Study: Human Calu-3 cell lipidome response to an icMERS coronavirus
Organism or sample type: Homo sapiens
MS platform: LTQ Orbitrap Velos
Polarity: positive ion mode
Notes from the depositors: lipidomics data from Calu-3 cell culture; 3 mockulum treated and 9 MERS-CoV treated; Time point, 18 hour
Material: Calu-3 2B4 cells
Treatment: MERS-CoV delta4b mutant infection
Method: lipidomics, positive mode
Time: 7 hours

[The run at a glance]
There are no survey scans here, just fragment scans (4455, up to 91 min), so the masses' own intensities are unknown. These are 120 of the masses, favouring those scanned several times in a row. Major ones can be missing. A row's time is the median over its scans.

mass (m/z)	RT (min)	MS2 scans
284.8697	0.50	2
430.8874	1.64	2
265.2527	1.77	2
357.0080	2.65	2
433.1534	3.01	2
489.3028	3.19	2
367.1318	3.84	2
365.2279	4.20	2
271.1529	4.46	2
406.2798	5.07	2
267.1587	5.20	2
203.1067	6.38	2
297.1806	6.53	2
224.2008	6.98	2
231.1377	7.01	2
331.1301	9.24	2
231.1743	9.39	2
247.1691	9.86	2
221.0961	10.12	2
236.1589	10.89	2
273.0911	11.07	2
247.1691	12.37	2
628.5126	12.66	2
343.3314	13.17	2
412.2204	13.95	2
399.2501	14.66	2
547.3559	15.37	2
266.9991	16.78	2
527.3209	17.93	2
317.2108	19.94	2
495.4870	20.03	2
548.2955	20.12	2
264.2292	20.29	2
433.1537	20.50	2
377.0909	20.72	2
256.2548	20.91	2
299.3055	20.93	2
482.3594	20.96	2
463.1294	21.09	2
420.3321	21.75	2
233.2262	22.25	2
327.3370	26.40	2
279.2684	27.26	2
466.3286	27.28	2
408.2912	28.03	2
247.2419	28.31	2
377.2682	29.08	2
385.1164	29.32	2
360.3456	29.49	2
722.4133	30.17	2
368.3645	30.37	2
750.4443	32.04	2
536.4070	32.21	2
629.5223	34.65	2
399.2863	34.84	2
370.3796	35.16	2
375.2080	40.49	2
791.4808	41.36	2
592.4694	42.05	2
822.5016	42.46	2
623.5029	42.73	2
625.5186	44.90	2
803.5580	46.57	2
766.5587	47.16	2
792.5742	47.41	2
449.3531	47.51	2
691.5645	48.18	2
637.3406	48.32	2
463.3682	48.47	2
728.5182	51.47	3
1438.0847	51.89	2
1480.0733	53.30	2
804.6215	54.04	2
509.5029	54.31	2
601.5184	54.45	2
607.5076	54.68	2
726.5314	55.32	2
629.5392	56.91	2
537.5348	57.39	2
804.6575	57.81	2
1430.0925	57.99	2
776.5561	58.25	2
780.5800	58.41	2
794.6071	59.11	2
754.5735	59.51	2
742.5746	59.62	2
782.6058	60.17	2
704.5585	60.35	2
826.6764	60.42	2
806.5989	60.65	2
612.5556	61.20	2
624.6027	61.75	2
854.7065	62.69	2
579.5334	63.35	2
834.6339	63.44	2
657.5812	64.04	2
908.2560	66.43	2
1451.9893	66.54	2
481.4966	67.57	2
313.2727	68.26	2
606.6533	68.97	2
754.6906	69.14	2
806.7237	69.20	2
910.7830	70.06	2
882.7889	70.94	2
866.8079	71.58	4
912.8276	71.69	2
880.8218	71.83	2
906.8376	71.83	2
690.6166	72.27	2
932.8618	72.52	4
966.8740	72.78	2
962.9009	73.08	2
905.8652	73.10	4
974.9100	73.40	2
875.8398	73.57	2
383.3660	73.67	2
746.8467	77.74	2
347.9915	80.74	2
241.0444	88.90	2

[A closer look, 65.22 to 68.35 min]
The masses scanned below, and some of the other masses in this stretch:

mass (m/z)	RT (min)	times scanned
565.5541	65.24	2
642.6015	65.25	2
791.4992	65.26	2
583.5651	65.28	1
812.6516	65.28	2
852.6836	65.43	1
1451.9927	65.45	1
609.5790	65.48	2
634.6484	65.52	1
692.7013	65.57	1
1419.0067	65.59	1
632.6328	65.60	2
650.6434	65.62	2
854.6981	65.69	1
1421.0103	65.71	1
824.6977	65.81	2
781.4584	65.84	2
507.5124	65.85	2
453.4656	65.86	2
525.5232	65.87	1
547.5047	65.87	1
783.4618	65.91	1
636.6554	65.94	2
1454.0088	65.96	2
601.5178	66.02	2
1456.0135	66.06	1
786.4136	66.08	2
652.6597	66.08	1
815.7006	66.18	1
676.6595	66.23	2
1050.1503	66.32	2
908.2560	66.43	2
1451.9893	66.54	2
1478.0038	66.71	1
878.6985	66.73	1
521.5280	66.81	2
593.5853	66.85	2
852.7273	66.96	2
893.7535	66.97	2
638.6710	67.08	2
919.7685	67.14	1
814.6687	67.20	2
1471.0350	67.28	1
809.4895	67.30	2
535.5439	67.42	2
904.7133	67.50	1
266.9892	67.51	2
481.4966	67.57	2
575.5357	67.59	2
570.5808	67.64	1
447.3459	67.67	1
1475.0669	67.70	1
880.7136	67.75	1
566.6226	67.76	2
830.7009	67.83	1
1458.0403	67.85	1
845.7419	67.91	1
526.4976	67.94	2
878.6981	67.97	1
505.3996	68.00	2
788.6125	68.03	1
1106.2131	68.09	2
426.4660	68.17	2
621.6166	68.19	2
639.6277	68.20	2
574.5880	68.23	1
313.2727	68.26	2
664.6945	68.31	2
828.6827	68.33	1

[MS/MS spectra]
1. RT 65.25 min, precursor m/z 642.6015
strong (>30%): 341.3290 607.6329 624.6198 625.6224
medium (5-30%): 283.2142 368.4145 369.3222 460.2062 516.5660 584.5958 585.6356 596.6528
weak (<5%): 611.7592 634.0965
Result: Tentative composition C39H80NO5+.

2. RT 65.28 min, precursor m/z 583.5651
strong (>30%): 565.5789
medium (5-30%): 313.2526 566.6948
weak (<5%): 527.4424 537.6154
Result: Tentative composition C37H75O4+. A better scan would help confirm this.

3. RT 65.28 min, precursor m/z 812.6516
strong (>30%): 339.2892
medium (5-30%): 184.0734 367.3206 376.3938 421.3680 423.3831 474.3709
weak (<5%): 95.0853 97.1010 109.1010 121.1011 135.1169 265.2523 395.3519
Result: C47H91NO7P+; most likely C47H90NO7P as [M+H]+. No structure assigned. Likely class: Glycerophospholipids.
Peak assignments: 474.3709 C26H53NO4P+; 423.3831 C27H51O3+; 421.3680 C27H49O3+; 395.3519 C25H47O3+; 376.3938 C26H50N+; 367.3206 C23H43O3+; 339.2892 C21H39O3+; 184.0734 C5H15NO4P+; 95.0853 C7H11+

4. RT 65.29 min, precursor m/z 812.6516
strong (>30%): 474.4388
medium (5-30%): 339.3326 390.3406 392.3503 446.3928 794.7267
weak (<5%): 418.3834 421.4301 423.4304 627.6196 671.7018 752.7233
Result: The ion is C47H91NO7P+. A better scan would help confirm this.

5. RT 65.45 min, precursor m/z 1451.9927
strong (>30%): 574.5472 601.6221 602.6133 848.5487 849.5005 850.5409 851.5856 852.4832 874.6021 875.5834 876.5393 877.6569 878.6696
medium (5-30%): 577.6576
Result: Tentative composition C81H145O17P2+. This ion alone may not settle the call. Much of the strong signal is not assigned to this ion.

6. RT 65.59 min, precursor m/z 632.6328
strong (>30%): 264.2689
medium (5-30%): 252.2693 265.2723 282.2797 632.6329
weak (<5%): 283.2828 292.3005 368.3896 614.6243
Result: Level 3: Cer 18:1;O2/24:0 | C42H83NO3 | [M+H-H2O]+.
Peak assignments: 632.6329 C42H82NO2+ (precursor); 282.2797 C18H36NO+; 264.2689 C18H34N+; 252.2693 C17H34N+

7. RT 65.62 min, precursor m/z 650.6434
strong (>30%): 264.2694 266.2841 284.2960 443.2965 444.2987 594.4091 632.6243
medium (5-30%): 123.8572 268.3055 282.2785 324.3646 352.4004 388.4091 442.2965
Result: Appears at about the same time as scan 6, and together they fit one molecule, C42H83NO3, as [M+H-H2O]+ there and [M+H]+ here. ceramide; Cer 18:1;O2/24:0; C42H83NO3; [M+H]+.
Peak assignments: 284.2960 C18H38NO+; 282.2785 C18H36NO+; 266.2841 C18H36N+; 264.2694 C18H34N+

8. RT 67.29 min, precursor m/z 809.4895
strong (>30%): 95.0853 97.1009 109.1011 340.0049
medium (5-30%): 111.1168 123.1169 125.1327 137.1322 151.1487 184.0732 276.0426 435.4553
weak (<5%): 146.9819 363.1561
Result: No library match. No formula scored well. Fragments with one fitting formula: 151.1487 C11H19+, 137.1322 C10H17+, 125.1327 C9H17+, 123.1169 C9H15+, 111.1168 C8H15+, 109.1011 C8H13+, 97.1009 C7H13+, 95.0853 C7H11+.

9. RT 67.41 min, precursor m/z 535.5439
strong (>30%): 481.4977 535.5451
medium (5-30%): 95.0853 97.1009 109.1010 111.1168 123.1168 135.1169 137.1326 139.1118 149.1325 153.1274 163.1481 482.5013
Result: Likely inorganic or metal-containing ion. A better scan would help confirm this.

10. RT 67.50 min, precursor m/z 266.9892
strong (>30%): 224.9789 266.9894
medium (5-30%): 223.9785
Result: Likely inorganic or metal-containing ion.

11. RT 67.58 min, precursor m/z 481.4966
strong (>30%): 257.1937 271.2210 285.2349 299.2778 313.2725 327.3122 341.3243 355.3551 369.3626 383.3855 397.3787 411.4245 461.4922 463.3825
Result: Tentative composition C32H65O2+. A better scan would help confirm this. Much of the strong signal is not assigned to this ion.

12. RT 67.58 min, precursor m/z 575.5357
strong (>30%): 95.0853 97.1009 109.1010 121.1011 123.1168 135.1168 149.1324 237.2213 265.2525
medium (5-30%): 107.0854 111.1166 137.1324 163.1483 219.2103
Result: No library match. Ranked ion formulas (unconfirmed): C33H71N2O5+, score 0.46. Fragments with one fitting formula: 163.1483 C12H19+, 149.1324 C11H17+, 137.1324 C10H17+, 135.1168 C10H15+, 123.1168 C9H15+, 121.1011 C9H13+, 111.1166 C8H15+, 109.1010 C8H13+, 107.0854 C8H11+, 97.1009 C7H13+, 95.0853 C7H11+.

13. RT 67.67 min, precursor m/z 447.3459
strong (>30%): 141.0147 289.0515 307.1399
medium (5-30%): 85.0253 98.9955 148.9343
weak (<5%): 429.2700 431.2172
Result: Tentative composition C28H47O4+. A better scan would help confirm this. Much of the strong signal is not assigned to this ion.

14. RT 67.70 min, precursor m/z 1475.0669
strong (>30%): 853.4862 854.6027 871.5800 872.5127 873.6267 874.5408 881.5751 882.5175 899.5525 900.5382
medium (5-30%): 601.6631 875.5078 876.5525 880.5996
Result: Tentative composition C81H154NO17P2+. Much of the strong signal is not assigned to this ion.

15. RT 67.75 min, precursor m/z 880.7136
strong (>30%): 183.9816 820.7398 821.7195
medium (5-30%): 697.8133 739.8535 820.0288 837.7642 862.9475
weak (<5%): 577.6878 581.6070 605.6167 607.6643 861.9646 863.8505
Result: The ion is C50H100NNaO7P+. This ion alone may not settle the call.

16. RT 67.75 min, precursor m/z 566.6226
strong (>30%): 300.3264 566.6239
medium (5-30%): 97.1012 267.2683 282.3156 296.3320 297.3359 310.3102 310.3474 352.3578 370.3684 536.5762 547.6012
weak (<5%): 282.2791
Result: Tentative composition C38H80NO+. A better scan would help confirm this.
Peak assignments: 566.6239 C38H80NO+ (precursor); 536.5762 C36H74NO+ (loss of C2H6); 310.3474 C21H44N+; 300.3264 C19H42NO+; 296.3320 C20H42N+; 282.3156 C19H40N+; 267.2683 C18H35O+; 97.1012 C7H13+

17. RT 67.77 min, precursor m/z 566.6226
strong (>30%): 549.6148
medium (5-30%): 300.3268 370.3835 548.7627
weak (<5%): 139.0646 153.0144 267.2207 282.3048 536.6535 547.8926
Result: Tentative composition C38H80NO+. Much of the strong signal is not assigned to this ion.

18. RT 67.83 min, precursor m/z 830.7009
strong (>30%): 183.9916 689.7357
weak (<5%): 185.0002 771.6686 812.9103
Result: Tentative composition C48H97NO7P+. A better scan would help confirm this.
Peak assignments: 185.0002 C7H6O4P+; 183.9916 C7H5O4P+•

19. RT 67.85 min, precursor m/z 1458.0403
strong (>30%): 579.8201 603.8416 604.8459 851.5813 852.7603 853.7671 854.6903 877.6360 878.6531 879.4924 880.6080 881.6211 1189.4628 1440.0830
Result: Tentative composition C81H151O17P2+. This ion alone may not settle the call. Much of the strong signal is not assigned to this ion.

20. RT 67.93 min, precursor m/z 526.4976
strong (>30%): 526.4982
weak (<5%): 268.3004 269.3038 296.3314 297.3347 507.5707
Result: Likely inorganic or metal-containing ion. A better scan would help confirm this.

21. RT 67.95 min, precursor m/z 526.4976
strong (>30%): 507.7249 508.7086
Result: Likely inorganic or metal-containing ion. A better scan would help confirm this.

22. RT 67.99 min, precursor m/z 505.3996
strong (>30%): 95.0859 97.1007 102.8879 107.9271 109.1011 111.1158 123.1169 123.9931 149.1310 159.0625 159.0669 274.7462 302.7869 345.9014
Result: Tentative composition C30H53N2O4+.
Peak assignments: 159.0669 C10H9NO+•; 123.1169 C9H15+; 111.1158 C8H15+; 109.1011 C8H13+; 97.1007 C7H13+; 95.0859 C7H11+

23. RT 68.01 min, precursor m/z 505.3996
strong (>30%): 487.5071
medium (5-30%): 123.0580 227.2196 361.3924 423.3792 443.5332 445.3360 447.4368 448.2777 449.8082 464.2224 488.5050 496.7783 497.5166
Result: Tentative composition C30H53N2O4+. A better scan would help confirm this.

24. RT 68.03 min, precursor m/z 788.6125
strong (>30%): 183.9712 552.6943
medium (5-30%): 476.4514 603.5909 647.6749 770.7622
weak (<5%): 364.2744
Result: Tentative composition C44H87NO8P+. A better scan would help confirm this. Much of the strong signal is not assigned to this ion.

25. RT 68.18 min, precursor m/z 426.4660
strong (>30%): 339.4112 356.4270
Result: The ion is C28H60NO+. A better scan would help confirm this.

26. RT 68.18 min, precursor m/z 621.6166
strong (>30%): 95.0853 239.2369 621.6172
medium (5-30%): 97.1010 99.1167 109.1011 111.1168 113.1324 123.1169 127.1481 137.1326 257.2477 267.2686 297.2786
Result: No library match. Ranked ion formulas (unconfirmed): C41H81O3+, score 0.83. Top candidate: [M+H]+ of C41H80O3. If C41H81O3+: assigned ions: 297.2786 C19H37O2+, 267.2686 C18H35O+, 257.2477 C16H33O2+, 239.2369 C16H31O+, 137.1326 C10H17+, 127.1481 C9H19+, 123.1169 C9H15+, 113.1324 C8H17+, 111.1168 C8H15+, 109.1011 C8H13+, 99.1167 C7H15+, 97.1010 C7H13+, 95.0853 C7H11+.

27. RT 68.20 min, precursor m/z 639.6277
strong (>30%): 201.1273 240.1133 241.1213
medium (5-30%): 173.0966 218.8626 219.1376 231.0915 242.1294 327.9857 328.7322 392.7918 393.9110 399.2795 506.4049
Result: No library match. Ranked ion formulas (unconfirmed): C41H83O4+, score 0.48.

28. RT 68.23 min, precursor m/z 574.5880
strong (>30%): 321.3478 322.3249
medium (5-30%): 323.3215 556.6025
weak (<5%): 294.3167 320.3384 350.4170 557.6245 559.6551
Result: Tentative composition C37H77NNaO+. This ion alone may not settle the call.

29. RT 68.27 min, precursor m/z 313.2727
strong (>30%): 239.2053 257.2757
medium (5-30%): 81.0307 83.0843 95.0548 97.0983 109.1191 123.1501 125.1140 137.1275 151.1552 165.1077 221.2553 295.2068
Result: Tentative composition C19H37O3+. A better scan would help confirm this. Much of the strong signal is not assigned to this ion.

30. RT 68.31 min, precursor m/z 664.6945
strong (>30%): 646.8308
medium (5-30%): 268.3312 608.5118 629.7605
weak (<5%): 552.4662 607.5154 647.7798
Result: The ion is C44H90NO2+. A better scan would help confirm this. Much of the strong signal is not assigned to this ion.

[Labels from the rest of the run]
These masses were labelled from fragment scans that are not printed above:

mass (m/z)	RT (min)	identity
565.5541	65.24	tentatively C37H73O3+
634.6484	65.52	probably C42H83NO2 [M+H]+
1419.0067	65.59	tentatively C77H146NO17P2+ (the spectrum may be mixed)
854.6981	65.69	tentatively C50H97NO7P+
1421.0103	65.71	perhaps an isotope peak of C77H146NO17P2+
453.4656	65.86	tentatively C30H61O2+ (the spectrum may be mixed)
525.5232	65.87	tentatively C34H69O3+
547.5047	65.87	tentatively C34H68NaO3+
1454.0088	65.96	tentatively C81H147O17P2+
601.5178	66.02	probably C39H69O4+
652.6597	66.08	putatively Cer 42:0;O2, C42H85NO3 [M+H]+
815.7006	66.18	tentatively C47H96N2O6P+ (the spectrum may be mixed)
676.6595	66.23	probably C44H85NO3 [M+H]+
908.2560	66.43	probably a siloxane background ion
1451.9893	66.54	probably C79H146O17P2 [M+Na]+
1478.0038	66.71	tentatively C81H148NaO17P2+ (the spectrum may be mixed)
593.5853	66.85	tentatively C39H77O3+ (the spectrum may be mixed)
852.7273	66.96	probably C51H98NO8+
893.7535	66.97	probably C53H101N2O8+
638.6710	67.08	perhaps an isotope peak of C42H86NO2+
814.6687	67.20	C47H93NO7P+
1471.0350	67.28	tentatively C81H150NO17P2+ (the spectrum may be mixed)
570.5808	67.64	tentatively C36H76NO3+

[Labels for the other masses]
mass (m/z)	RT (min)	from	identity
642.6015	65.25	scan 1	tentatively C39H80NO5+
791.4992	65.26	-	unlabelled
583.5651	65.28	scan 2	tentatively C37H75O4+
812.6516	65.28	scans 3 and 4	probably C47H90NO7P [M+H]+
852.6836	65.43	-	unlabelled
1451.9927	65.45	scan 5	tentatively C81H145O17P2+ (the spectrum may be mixed)
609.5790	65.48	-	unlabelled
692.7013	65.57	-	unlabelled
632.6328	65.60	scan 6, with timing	probably [M+H-H2O]+ of the molecule that gives 650.6434 (Cer 18:1;O2/24:0)
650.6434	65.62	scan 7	Cer 18:1;O2/24:0, C42H83NO3 [M+H]+
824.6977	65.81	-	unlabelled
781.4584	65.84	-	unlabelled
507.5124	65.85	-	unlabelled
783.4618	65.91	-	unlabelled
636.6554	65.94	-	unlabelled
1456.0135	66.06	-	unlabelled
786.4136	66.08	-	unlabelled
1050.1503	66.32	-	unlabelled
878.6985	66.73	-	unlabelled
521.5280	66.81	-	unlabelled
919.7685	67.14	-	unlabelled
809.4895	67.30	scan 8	unlabelled
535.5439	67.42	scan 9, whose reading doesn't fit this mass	unlabelled
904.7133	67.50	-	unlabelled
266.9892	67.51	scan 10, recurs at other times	probably an inorganic or metal-containing ion (perhaps background, or a peak's tail)
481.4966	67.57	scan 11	tentatively C32H65O2+ (the spectrum may be mixed)
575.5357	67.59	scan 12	unlabelled
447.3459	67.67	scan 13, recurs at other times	tentatively C28H47O4+ (the spectrum may be mixed) (perhaps background, or a peak's tail)
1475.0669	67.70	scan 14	tentatively C81H154NO17P2+ (the spectrum may be mixed)
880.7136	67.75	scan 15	probably C50H100NNaO7P+
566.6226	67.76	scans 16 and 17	tentatively C38H80NO+
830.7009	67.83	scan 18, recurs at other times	tentatively C48H97NO7P+ (perhaps background, or a peak's tail)
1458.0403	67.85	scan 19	tentatively C81H151O17P2+ (the spectrum may be mixed)
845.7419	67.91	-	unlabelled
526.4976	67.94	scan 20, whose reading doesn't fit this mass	unlabelled
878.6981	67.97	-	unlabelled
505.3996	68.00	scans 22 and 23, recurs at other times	tentatively C30H53N2O4+ (perhaps background, or a peak's tail)
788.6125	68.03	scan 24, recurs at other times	tentatively C44H87NO8P+ (the spectrum may be mixed) (perhaps background, or a peak's tail)
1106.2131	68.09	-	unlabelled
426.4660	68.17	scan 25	probably C28H60NO+
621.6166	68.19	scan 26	unlabelled
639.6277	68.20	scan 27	unlabelled
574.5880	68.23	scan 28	tentatively C37H77NNaO+
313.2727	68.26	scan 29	tentatively C19H37O3+ (the spectrum may be mixed)
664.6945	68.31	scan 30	probably C44H90NO2+ (the spectrum may be mixed)
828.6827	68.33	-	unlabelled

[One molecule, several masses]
- At 65.62 min, 2 masses probably come from one molecule, Cer 18:1;O2/24:0 (C42H83NO3): 650.6434 [M+H]+ and 632.6328 [M+H-H2O]+.